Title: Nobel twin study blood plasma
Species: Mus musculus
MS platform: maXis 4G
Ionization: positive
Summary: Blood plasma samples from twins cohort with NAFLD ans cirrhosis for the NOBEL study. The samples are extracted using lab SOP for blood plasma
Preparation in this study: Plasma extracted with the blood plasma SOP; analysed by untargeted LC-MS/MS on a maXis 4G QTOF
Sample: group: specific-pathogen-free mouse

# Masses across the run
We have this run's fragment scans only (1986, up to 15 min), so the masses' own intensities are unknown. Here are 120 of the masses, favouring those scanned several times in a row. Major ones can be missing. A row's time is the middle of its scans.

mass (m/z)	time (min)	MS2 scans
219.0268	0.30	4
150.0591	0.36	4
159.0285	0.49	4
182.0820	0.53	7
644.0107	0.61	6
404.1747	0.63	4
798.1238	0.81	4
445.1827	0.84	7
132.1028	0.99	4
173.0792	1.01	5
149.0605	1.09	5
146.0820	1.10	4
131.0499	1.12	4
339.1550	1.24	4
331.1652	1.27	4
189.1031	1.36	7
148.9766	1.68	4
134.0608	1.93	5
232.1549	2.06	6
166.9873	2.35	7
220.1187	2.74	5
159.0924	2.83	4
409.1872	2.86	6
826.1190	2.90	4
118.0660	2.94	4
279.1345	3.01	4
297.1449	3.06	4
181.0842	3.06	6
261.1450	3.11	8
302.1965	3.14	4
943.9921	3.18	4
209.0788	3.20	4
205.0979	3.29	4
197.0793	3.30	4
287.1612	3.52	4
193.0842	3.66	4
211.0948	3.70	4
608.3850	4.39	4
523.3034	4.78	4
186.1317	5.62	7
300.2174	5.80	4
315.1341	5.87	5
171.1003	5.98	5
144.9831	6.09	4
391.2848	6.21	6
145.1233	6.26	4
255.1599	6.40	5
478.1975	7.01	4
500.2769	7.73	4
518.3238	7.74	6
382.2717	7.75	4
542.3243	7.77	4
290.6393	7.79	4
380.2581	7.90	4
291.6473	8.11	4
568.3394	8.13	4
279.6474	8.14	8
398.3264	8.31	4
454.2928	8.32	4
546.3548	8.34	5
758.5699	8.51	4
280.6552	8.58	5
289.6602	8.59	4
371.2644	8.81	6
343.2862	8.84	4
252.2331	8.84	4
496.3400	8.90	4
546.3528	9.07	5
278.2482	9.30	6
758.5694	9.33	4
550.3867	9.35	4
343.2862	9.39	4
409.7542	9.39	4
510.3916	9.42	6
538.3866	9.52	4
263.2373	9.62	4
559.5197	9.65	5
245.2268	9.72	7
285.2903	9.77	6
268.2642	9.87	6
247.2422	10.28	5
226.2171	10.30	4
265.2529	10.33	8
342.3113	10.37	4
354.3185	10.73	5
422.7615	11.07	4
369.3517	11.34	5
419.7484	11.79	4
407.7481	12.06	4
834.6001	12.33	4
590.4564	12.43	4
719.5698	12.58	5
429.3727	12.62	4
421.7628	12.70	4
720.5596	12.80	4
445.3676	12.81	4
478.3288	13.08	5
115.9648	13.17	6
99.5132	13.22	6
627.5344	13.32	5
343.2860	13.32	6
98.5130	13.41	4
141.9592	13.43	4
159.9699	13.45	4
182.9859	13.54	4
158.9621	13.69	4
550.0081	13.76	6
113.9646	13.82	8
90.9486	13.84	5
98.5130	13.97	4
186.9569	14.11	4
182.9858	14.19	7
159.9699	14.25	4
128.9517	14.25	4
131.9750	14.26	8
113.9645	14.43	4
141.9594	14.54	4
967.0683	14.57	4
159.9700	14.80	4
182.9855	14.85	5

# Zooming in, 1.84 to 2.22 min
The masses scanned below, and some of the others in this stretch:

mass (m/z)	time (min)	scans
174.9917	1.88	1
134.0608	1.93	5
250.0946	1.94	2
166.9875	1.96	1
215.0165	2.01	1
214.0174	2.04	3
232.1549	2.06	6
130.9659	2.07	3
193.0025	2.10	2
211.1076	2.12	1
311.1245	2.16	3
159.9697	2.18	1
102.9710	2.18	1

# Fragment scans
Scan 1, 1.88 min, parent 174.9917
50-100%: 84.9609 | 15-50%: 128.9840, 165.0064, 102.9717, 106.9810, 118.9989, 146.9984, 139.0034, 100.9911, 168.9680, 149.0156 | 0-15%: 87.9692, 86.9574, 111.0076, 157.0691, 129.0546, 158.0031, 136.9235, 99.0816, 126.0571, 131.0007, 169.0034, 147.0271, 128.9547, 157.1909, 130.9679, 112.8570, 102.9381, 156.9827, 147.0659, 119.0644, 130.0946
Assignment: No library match. Formula: undetermined. Losses from the precursor: CO to 146.9984, C2H2O3 to 100.9911. By mass alone: 111.0076 C5H3O3+.

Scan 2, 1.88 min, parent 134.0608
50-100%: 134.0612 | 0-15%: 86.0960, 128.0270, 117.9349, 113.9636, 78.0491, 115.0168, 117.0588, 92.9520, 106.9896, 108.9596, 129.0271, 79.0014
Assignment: Ion formula probably C8H8NO+. A better scan would help confirm this.

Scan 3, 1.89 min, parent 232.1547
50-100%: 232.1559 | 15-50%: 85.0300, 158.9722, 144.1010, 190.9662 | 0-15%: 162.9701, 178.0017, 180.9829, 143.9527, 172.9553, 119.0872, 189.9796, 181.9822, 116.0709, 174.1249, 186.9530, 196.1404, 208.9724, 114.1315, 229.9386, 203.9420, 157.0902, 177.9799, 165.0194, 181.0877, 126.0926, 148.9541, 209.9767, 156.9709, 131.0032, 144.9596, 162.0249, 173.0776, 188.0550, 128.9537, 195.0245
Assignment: Composition C11H22NO4+; not identified further. A better scan would help confirm this. Much of the strong signal is not assigned to this ion.

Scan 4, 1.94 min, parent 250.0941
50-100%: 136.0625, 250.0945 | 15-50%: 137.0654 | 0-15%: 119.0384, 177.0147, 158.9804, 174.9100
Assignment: C10H12N5O3+; most likely C10H11N5O3 as [M+H]+. No structure assigned. A better scan would help confirm this. (p = 0.71).
Peaks:
136.0625 = C5H6N5+ (C5H6O3 lost)
250.0945 = precursor

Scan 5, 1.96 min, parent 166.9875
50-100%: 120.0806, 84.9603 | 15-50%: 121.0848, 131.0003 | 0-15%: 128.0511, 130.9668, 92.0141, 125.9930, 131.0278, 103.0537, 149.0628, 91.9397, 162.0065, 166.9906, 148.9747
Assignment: Reads as inorganic or metal-containing ion. A better scan would help confirm this. (p = 0.78)

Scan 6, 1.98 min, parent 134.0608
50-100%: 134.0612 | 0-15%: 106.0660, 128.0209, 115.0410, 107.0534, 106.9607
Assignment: Composition C8H8NO+; not identified further. Possibly formed in the source.

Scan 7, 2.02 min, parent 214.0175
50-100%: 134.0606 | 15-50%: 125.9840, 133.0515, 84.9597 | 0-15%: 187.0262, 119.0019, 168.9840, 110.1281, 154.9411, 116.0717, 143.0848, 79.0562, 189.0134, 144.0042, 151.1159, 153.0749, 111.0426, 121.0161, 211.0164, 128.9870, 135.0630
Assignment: [M+H]+ of C8H7NO4S; a weak lead is Indoxyl sulfate, O=S(=O)(O)Oc1c[nH]c2ccccc12 or something close to it. (p = 0.55).
Peaks:
134.0606 = C8H8NO+ (SO3 lost)
Possible structures for C8H7NO4S [M+H]+ (probability):
Indoxyl sulfate, O=S(=O)(O)Oc1c[nH]c2ccccc12: 33%
none of these: 67%

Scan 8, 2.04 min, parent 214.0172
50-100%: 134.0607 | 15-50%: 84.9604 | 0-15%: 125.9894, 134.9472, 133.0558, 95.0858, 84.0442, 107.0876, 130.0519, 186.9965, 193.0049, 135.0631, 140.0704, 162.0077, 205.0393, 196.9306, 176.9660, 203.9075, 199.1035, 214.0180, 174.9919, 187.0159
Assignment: [M+H]+ of C8H7NO4S; a weak lead is Indoxyl sulfate, O=S(=O)(O)Oc1c[nH]c2ccccc12 or something close to it. (p = 0.57). Likely class: Organic sulfuric acids and derivatives.
Peaks:
84.0442 = C4H6NO+ (C4H2O3S lost)
134.0607 = C8H8NO+ (SO3 lost)
214.0180 = precursor
Possible structures for C8H7NO4S [M+H]+ (probability):
Indoxyl sulfate, O=S(=O)(O)Oc1c[nH]c2ccccc12: 33%
none of these: 67%

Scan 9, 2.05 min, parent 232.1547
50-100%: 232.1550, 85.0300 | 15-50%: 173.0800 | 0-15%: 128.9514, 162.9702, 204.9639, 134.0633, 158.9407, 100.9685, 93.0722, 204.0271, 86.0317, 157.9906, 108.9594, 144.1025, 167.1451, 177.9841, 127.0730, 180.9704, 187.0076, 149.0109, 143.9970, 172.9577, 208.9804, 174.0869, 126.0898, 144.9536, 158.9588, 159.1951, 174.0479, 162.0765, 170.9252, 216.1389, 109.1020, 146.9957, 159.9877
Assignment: Composition C11H22NO4+; not identified further.

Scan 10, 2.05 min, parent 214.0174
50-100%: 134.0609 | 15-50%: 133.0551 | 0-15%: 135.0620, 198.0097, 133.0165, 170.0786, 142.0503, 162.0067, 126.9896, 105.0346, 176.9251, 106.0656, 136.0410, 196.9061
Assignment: [M+H]+ of C8H7NO4S; best candidate, uncertain: Indoxyl sulfate, O=S(=O)(O)Oc1c[nH]c2ccccc12. (p = 0.50). Likely class: Organic sulfuric acids and derivatives.
Peaks:
105.0346 = C7H5O+ (CH3NO3S lost)
134.0609 = C8H8NO+ (SO3 lost)
142.0503 = C6H8NO3+ (C2OS lost)
Possible structures for C8H7NO4S [M+H]+ (probability):
Indoxyl sulfate, O=S(=O)(O)Oc1c[nH]c2ccccc12: 50%
O=S(=O)(O)Oc1ccc2[nH]ccc2c1 (in silico): 7%
1H-indol-6-yl hydrogen sulfate, O=S(=O)(O)Oc1ccc2cc[nH]c2c1: 5%
1H-indol-7-yl hydrogen sulfate, O=S(=O)(O)Oc1cccc2cc[nH]c12: 4%
none of these: 34%

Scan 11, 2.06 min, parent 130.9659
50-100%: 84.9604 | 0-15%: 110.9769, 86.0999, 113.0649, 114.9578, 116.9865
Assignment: Reads as inorganic or metal-containing ion. A better scan would help confirm this. (p = 0.75)

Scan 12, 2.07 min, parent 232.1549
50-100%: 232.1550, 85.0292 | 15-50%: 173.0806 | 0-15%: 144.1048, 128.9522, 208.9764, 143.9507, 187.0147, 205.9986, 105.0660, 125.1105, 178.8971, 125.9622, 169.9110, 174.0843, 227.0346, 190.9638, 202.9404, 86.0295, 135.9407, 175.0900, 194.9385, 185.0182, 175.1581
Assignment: Composition C11H22NO4+; not identified further. (p = 0.96). Likely class: Fatty Acyls. A better scan would help confirm this.
Peaks:
85.0292 = C4H5O2+ (C7H17NO2 lost)
232.1550 = precursor

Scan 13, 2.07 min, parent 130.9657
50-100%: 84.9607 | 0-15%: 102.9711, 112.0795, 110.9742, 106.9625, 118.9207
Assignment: Reads as inorganic or metal-containing ion. A better scan would help confirm this. (p = 0.62)

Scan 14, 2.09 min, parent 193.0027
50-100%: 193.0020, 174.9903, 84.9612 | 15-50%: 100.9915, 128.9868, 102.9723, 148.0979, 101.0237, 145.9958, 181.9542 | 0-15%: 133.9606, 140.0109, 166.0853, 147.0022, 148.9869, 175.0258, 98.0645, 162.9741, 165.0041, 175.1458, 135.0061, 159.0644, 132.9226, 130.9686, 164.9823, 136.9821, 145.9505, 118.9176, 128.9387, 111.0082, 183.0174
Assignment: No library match. Formula: undetermined. Losses from the precursor: CH2O2 + H2O to 128.9868. By mass alone: 111.0082 C5H3O3+, 101.0237 C4H5O3+.

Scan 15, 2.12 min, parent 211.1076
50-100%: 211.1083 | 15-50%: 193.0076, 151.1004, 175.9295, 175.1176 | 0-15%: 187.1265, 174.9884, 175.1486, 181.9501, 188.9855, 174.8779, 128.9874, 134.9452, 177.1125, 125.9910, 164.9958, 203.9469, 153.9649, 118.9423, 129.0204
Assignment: Ion formula probably C10H15N2O3+. This ion alone may not settle the call. Much of the strong signal is not assigned to this ion.

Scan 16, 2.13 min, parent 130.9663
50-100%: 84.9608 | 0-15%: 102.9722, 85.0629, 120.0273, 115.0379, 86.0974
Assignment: Reads as inorganic or metal-containing ion. A better scan would help confirm this. (p = 0.78)

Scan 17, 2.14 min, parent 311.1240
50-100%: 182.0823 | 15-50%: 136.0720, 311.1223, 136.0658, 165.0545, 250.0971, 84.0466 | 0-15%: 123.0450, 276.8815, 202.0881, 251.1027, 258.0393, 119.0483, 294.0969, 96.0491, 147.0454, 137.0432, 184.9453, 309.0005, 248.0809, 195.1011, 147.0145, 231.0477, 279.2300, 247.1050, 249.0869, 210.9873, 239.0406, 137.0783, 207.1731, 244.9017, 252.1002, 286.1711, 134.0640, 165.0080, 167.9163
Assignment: [M+H]+ of C14H18N2O6; probably Glutamyltyrosine, NC(CCC(=O)NC(Cc1ccc(O)cc1)C(=O)O)C(=O)O or a near isomer. (p = 0.74). Likely class: Carboxylic acids and derivatives.
Peaks:
123.0450 = C7H7O2+ (C7H12N2O4 lost)
147.0454 = C9H7O2+ (C5H12N2O4 lost)
165.0545 = C9H9O3+ (C5H10N2O3 lost)
182.0823 = C9H12NO3+ (C5H7NO3 lost)
202.0881 = C12H12NO2+ (C2H7NO4 lost)
250.0971 = C12H14N2O4+•
311.1223 = precursor
Possible structures for C14H18N2O6 [M+H]+ (probability):
Glutamyltyrosine, NC(CCC(=O)NC(Cc1ccc(O)cc1)C(=O)O)C(=O)O: 44%
alpha-Glutamyl-Tyrosine, NC(CCC(=O)O)C(=O)NC(Cc1ccc(O)cc1)C(=O)O: 18%
NC(CCC(=O)NC(Cc1cccc(O)c1)C(=O)O)C(=O)O (in silico): 3%
none of these: 35%

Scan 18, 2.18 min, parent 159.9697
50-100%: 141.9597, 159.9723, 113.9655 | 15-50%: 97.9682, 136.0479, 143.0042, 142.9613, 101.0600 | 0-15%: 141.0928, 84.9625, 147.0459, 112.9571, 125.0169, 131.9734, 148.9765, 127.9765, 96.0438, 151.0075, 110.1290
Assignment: Reads as inorganic or metal-containing ion. (p = 0.80)

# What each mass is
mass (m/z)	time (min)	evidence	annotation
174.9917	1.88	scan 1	unlabelled
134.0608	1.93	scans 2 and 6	tentatively C8H8NO+
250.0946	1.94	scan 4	probably C10H11N5O3 [M+H]+
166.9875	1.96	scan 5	probably an inorganic or metal-containing ion
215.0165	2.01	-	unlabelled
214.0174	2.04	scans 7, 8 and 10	tentatively Indoxyl sulfate or an isomer, C8H7NO4S [M+H]+
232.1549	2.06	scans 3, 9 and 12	probably C11H22NO4+ (the spectrum may be mixed)
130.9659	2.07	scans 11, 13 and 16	probably an inorganic or metal-containing ion
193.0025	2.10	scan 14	unlabelled
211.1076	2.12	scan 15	tentatively C10H15N2O3+ (the spectrum may be mixed)
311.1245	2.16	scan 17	likely Glutamyltyrosine or an isomer, C14H18N2O6 [M+H]+
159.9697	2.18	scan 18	probably an inorganic or metal-containing ion
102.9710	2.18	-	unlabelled